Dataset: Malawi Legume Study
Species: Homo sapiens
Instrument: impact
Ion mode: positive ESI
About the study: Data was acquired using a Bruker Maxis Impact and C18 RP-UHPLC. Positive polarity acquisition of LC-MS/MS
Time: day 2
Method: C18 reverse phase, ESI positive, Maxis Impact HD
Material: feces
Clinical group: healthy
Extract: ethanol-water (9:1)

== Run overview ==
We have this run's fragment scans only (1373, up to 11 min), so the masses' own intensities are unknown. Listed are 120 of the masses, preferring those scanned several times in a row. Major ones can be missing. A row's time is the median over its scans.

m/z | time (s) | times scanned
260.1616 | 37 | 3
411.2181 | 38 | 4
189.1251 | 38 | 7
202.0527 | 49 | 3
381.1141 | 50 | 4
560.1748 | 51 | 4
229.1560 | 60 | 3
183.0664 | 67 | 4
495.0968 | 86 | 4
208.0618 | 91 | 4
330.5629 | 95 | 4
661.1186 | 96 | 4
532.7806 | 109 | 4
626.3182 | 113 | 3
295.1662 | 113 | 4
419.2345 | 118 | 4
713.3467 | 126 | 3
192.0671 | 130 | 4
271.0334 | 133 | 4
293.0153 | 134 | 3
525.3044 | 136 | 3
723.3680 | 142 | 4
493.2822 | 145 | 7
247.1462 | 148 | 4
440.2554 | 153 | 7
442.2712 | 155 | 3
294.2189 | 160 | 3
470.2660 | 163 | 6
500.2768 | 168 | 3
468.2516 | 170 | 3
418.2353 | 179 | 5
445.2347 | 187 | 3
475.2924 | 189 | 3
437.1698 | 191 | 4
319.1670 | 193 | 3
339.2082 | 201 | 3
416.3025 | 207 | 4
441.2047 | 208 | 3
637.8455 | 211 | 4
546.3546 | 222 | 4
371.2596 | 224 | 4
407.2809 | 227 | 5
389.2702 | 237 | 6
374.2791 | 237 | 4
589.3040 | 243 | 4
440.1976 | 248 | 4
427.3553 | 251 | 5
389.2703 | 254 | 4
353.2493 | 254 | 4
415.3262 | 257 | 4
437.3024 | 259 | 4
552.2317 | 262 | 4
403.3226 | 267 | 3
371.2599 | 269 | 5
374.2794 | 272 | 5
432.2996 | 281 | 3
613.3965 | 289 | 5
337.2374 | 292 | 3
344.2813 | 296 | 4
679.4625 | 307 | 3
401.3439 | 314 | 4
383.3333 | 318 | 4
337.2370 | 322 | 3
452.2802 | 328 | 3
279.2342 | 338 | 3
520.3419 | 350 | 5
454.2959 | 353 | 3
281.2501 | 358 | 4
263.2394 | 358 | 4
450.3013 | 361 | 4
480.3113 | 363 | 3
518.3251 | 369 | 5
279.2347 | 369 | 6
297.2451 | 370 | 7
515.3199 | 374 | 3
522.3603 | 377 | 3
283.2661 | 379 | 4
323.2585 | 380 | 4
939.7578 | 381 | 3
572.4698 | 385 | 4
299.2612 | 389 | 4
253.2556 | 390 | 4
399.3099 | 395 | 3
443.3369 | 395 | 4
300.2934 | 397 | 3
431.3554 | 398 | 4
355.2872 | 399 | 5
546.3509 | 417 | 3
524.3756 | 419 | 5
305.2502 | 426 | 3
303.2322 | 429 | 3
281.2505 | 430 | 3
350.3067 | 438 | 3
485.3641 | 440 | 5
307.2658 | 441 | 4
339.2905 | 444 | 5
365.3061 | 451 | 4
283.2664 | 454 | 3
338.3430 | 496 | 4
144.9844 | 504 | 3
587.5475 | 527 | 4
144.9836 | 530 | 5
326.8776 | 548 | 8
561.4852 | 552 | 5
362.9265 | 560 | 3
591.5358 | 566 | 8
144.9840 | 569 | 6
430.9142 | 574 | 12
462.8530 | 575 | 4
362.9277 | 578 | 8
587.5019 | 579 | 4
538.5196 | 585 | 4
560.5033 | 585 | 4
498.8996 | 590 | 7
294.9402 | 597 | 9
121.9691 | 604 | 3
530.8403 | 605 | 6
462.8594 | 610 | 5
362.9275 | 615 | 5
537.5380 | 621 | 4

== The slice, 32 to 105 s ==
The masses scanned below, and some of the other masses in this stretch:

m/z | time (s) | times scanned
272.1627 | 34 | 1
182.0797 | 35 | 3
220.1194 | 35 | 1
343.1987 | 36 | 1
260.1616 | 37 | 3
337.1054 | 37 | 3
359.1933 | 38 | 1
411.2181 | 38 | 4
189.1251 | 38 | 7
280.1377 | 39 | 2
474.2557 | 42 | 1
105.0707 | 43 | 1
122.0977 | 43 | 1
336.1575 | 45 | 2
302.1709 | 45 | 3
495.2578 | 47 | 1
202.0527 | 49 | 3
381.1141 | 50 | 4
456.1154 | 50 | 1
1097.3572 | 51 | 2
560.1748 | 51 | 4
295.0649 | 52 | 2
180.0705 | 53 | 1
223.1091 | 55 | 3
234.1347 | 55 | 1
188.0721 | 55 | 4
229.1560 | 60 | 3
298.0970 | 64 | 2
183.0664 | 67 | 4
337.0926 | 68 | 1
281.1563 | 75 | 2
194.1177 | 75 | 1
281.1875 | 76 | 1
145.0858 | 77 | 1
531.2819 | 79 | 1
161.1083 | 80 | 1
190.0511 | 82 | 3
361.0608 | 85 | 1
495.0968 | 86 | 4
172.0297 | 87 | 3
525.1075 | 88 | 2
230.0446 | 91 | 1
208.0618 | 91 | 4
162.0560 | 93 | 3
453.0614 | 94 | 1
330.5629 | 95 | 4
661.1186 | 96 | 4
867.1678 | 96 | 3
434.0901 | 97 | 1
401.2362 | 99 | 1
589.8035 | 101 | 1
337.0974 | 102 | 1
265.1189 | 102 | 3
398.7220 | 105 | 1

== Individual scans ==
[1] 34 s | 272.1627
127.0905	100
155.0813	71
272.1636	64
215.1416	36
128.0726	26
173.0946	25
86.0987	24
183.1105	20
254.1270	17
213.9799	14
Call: Low-mass fragments fit 86.0987 C5H12N+. Possible markers: 86.0987 (leucine or isoleucine immonium).

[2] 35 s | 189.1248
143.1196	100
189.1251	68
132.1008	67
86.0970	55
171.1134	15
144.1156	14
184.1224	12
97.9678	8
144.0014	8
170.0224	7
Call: C8H17N2O3+; most likely C8H16N2O3 as [M+H]+. No structure assigned. This scan alone may not settle the call. (p = 0.93).
Structure candidates for C8H16N2O3 [M+H]+, most likely first:
- Gly-Ile, CCC(C)C(NC(=O)CN)C(=O)O: 0.15
- something else: 0.85

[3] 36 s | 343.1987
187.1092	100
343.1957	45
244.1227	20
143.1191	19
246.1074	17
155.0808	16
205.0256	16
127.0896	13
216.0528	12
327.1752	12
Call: No confident match or formula.

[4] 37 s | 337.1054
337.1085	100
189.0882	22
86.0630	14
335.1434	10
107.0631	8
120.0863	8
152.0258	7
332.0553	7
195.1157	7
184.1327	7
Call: Best ion formula, uncertain: C18H18NaO5+. This ion alone may not settle the call.

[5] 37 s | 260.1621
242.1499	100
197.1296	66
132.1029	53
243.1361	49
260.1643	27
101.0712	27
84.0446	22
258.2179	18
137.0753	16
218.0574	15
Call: Fragment formulas: 243.1361 C11H19N2O4+, 242.1499 C11H20N3O3+, 197.1296 C10H17N2O2+, 132.1029 C6H14NO2+, 101.0712 C4H9N2O+, 84.0446 C4H6NO+. C11H22N3O4+; most likely C11H21N3O4 as [M+H]+. No structure assigned. (p = 0.78)

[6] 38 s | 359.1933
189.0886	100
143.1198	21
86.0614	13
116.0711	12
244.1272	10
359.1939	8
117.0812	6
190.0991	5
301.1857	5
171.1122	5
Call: Low-mass fragments fit 116.0711 C5H10NO2+, 86.0614 C4H8NO+.

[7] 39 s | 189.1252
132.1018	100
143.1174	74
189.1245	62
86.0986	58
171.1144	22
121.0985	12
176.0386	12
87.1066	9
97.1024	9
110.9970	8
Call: Assigned ions: 171.1144 C8H15N2O2+, 143.1174 C7H15N2O+, 132.1018 C6H14NO2+, 121.0985 C4H13N2O2+, 97.1024 C7H13+, 86.0986 C5H12N+. [M+H]+ of C8H16N2O3; probably Gly-Leu, CC(C)CC(NC(=O)CN)C(=O)O or a near isomer. (p = 0.78) Class: Carboxylic acids and derivatives.

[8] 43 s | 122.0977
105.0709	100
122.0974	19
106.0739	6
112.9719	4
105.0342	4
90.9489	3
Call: Composition C8H12N+; not identified further. (p = 1.00)

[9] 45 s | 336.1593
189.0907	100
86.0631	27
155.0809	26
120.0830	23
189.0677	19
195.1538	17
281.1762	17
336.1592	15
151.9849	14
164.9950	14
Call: Unknown.

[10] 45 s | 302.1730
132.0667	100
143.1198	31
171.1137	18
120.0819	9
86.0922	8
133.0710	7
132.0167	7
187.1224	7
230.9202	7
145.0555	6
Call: Peaks explained: 171.1137 C8H15N2O2+, 143.1198 C7H15N2O+, 132.0667 C5H10NO3+, 120.0819 C8H10N+. Best ion formula, uncertain: C13H24N3O5+. (p = 0.53).
Structure candidates for C13H23N3O5 [M+H]+, most likely first:
- CC(C)CC(NC(=O)CN)C(=O)N1CC(O)CC1C(=O)O: 0.21
- something else: 0.79

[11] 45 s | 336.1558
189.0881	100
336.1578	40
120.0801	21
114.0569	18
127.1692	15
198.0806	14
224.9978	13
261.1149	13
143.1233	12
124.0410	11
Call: Best ion formula, uncertain: C14H23N3NaO5+. This ion alone may not settle the call. (p = 0.63)

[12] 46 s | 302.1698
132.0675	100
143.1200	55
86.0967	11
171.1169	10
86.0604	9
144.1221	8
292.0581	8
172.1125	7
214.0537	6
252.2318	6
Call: Tentative formulas, best first: C13H24N3O5+, score 0.12. Low-mass fragments fit 86.0967 C5H12N+, 86.0604 C4H8NO+.

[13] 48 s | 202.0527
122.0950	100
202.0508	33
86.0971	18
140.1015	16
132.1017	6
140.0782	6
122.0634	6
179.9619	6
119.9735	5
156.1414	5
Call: Fragments: 122.0950 C6H13NNa+, 122.0634 C4H12NOS+, 86.0971 C5H12N+. [M+Na]+ of C6H13NO3S; best candidate, uncertain: Cyclamate, O=S(=O)(O)NC1CCCCC1. (p = 0.67).
Structure candidates for C6H13NO3S [M+Na]+, most likely first:
- Cyclamate, O=S(=O)(O)NC1CCCCC1: 0.67
- something else: 0.33

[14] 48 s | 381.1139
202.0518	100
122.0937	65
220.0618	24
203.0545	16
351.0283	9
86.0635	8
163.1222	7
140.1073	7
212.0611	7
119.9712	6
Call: Comes out with scan 13, and together they fit one molecule, C6H13NO3S, as [M+Na]+ there and [2M+Na]+ here. The ion is then C12H26N2NaO6S2+.

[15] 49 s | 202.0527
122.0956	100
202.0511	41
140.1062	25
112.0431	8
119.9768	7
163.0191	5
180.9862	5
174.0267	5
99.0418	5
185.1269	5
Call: [M+Na]+ of C6H13NO3S; best candidate, uncertain: Cyclamate, O=S(=O)(O)NC1CCCCC1. This scan alone may not settle the call. (p = 0.69).
Structure candidates for C6H13NO3S [M+Na]+, most likely first:
- Cyclamate, O=S(=O)(O)NC1CCCCC1: 0.69
- something else: 0.31

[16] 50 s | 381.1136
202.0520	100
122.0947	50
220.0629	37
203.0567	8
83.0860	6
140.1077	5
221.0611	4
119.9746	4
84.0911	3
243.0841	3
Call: Elutes with scan 13, and the two masses fit one molecule, C6H13NO3S, as [M+Na]+ there and [2M+Na]+ here. The ion is then C12H26N2NaO6S2+.

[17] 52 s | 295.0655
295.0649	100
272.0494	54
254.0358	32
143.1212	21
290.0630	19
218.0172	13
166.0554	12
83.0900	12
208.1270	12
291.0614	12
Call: Not annotated.

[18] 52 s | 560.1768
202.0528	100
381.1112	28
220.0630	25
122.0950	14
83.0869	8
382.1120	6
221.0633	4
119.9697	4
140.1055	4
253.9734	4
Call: Tentative formulas, best first: C25H31NNaO12+, score 0.12. Low-mass fragments fit 83.0869 C6H11+.

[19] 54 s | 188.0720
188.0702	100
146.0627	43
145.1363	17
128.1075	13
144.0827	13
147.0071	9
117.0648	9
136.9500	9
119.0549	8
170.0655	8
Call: Fragment formulas: 146.0627 C9H8NO+, 144.0827 C10H10N+. Composition C11H10NO2+; not identified further.

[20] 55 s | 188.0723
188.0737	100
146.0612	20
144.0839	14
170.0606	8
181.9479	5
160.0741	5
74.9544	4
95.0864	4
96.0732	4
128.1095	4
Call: Fragment formulas: 170.0606 C11H8NO+, 146.0612 C9H8NO+. Composition C11H10NO2+; not identified further.

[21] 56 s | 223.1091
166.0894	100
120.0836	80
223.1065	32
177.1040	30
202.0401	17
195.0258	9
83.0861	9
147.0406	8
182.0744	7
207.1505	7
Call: [M+H]+ of C11H14N2O3; probably Glycyl-phenylalanine, NCC(=O)NC(Cc1ccccc1)C(=O)O or a near isomer. (p = 0.87) Class: Carboxylic acids and derivatives. This scan alone may not settle the call.

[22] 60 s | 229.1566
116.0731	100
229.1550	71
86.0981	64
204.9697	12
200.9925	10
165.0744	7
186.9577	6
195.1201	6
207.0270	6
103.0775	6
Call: C11H21N2O3+; most likely C11H20N2O3 as [M+H]+. No structure assigned. (p = 0.93). Class: Carboxylic acids and derivatives. This scan alone may not settle the call.
Structure candidates for C11H20N2O3 [M+H]+, most likely first:
- H-Ile-Pro-OH, CCC(C)C(N)C(=O)N1CCCC1C(=O)O: 0.17
- Leucylproline, CC(C)CC(N)C(=O)N1CCCC1C(=O)O: 0.13
- something else: 0.70

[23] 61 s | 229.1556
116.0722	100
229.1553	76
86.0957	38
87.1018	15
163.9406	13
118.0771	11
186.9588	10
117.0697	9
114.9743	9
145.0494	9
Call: Fragment formulas: 116.0722 C5H10NO2+, 86.0957 C5H12N+. C11H21N2O3+; most likely C11H20N2O3 as [M+H]+. No structure assigned. (p = 0.76).
Structure candidates for C11H20N2O3 [M+H]+, most likely first:
- H-Ile-Pro-OH, CCC(C)C(N)C(=O)N1CCCC1C(=O)O: 0.13
- Leucylproline, CC(C)CC(N)C(=O)N1CCCC1C(=O)O: 0.05
- something else: 0.82

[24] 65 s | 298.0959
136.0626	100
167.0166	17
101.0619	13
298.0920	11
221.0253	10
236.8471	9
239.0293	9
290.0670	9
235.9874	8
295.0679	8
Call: C11H16N5O3S+; most likely C11H15N5O3S as [M+H]+. No structure assigned. This scan alone may not settle the call. (p = 0.90)

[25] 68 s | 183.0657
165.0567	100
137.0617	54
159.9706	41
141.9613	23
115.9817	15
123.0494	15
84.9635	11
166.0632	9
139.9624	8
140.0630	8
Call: C9H11O4+; most likely C9H10O4 as [M+H]+. No structure assigned. This scan alone may not settle the call. (p = 0.93)

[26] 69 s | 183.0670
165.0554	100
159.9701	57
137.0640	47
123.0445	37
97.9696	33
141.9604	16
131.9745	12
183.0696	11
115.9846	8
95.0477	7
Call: Composition C9H11O4+; not identified further. This scan alone may not settle the call.

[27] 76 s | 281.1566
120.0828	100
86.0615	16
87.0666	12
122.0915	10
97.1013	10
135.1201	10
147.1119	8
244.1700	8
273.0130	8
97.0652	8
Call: Low-mass fragments fit 97.1013 C7H13+, 86.0615 C4H8NO+.

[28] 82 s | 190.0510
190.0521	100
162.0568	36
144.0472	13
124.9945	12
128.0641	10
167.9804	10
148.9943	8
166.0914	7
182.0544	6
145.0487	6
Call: Composition C10H8NO3+; not identified further. This scan alone may not settle the call.

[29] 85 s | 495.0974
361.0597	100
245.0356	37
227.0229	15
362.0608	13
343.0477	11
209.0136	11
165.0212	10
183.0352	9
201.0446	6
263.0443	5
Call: Tentative formulas, best first: C22H23O11S+, score 0.29.

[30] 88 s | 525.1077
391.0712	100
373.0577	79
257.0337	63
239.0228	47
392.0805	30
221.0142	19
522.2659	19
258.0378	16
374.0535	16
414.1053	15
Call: Tentative formulas, best first: C23H25O12S+, score 0.16.

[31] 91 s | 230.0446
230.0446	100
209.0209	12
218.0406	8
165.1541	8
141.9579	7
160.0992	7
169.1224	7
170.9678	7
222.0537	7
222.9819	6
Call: Composition C10H9NNaO4+; not identified further. This ion alone may not settle the call.

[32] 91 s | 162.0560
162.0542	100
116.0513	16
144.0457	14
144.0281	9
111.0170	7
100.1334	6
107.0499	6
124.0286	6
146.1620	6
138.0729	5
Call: Peaks explained: 144.0457 C9H6NO+, 116.0513 C8H6N+. Composition C9H8NO2+; not identified further. Possibly formed in the source.

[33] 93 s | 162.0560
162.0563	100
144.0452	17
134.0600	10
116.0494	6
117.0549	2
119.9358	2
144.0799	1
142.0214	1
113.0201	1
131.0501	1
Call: C9H8NO2+; most likely C9H7NO2 as [M+H]+. No structure assigned. This scan alone may not settle the call. (p = 0.86)

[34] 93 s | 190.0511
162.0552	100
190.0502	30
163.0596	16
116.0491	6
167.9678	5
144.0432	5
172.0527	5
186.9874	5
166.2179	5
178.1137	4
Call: C10H8NO3+; most likely C10H7NO3 as [M+H]+. No structure assigned. This scan alone may not settle the call. (p = 0.91).
Structure candidates for C10H7NO3 [M+H]+, most likely first:
- Kynurenic acid, O=C(O)c1cc(=O)c2ccccc2[nH]1: 0.25
- 8-hydroxy-2-quinolinecarboxylic acid, O=C(O)c1ccc2cccc(O)c2n1: 0.07
- something else: 0.68

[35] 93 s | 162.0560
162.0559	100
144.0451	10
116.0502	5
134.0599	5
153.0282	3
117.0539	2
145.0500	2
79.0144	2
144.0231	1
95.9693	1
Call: C9H8NO2+; most likely C9H7NO2 as [M+H]+. No structure assigned. This scan alone may not settle the call. (p = 0.92).
Structure candidates for C9H7NO2 [M+H]+, most likely first:
- quinoline-2,6-diol, Oc1ccc2nc(O)ccc2c1: 0.12
- Quinoline-4,8-diol, Oc1ccnc2c(O)cccc12: 0.06
- Indole-3-carboxylic acid, O=C(O)c1c[nH]c2ccccc12: 0.05
- something else: 0.77

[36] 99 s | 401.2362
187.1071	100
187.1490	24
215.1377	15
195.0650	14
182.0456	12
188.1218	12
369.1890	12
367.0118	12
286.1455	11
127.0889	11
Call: Best ion formula, uncertain: C18H33N4O6+. This scan alone may not settle the call. (p = 0.80)

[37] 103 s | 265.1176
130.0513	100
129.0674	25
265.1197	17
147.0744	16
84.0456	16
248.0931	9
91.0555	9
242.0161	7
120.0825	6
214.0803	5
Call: Fragments: 248.0931 C13H14NO4+, 130.0513 C5H8NO3+, 129.0674 C5H9N2O2+, 120.0825 C8H10N+, 91.0555 C7H7+, 84.0456 C4H6NO+. [M+H]+ of C13H16N2O4; best candidate, uncertain: Phenylacetylglutamine, NC(=O)CCC(NC(=O)Cc1ccccc1)C(=O)O. (p = 0.56).
Structure candidates for C13H16N2O4 [M+H]+, most likely first:
- Phenylacetylglutamine, NC(=O)CCC(NC(=O)Cc1ccccc1)C(=O)O: 0.56
- something else: 0.44

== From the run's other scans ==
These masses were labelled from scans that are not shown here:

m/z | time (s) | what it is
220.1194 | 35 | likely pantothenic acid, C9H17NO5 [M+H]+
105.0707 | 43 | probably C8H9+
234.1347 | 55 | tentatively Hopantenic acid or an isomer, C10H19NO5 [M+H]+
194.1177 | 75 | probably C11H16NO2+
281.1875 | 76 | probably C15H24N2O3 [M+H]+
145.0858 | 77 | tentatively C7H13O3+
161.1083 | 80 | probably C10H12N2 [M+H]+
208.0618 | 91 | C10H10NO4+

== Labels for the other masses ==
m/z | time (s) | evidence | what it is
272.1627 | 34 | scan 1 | unknown
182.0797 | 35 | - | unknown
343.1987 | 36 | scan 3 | unknown
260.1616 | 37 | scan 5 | probably C11H21N3O4 [M+H]+
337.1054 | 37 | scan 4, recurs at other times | tentatively C18H18NaO5+ (perhaps background, or a peak's tail)
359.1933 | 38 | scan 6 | unknown
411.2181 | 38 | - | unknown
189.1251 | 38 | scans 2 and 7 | likely Gly-Leu or an isomer, C8H16N2O3 [M+H]+
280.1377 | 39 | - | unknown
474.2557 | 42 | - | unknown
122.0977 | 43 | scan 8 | C8H12N+
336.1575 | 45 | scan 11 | tentatively C14H23N3NaO5+
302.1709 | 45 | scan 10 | tentatively C13H24N3O5+
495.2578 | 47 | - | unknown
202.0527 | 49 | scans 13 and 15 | tentatively Cyclamate, C6H13NO3S [M+Na]+
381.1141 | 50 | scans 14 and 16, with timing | probably [2M+Na]+ of the molecule that gives 202.0527 (tentatively Cyclamate)
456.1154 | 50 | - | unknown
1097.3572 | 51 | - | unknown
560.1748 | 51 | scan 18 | unknown
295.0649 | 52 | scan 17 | unknown
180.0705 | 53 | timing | probably [M+H]+ of the molecule that gives 202.0527 (tentatively Cyclamate)
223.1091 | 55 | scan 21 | likely Glycyl-phenylalanine or an isomer, C11H14N2O3 [M+H]+
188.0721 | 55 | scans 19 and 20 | probably C11H10NO2+
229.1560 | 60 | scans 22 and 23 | probably C11H20N2O3 [M+H]+
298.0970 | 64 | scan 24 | probably C11H15N5O3S [M+H]+
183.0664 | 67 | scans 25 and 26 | probably C9H10O4 [M+H]+
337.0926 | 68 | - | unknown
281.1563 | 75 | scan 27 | unknown
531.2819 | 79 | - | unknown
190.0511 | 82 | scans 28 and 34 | probably C10H7NO3 [M+H]+
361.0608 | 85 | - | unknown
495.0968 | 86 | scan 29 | unknown
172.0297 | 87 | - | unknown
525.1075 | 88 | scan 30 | unknown
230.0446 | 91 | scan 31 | probably C10H9NNaO4+
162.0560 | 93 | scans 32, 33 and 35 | probably C9H7NO2 [M+H]+
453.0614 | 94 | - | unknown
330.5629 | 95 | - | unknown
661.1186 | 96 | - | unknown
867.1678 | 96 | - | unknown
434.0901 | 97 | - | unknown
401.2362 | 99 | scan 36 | tentatively C18H33N4O6+
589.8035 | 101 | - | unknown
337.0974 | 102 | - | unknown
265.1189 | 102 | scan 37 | tentatively Phenylacetylglutamine, C13H16N2O4 [M+H]+
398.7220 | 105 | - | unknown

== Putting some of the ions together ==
- At 49 s, 3 masses probably come from one molecule, tentatively Cyclamate (C6H13NO3S): 202.0527 [M+Na]+, 180.0705 [M+H]+ and 381.1141 [2M+Na]+.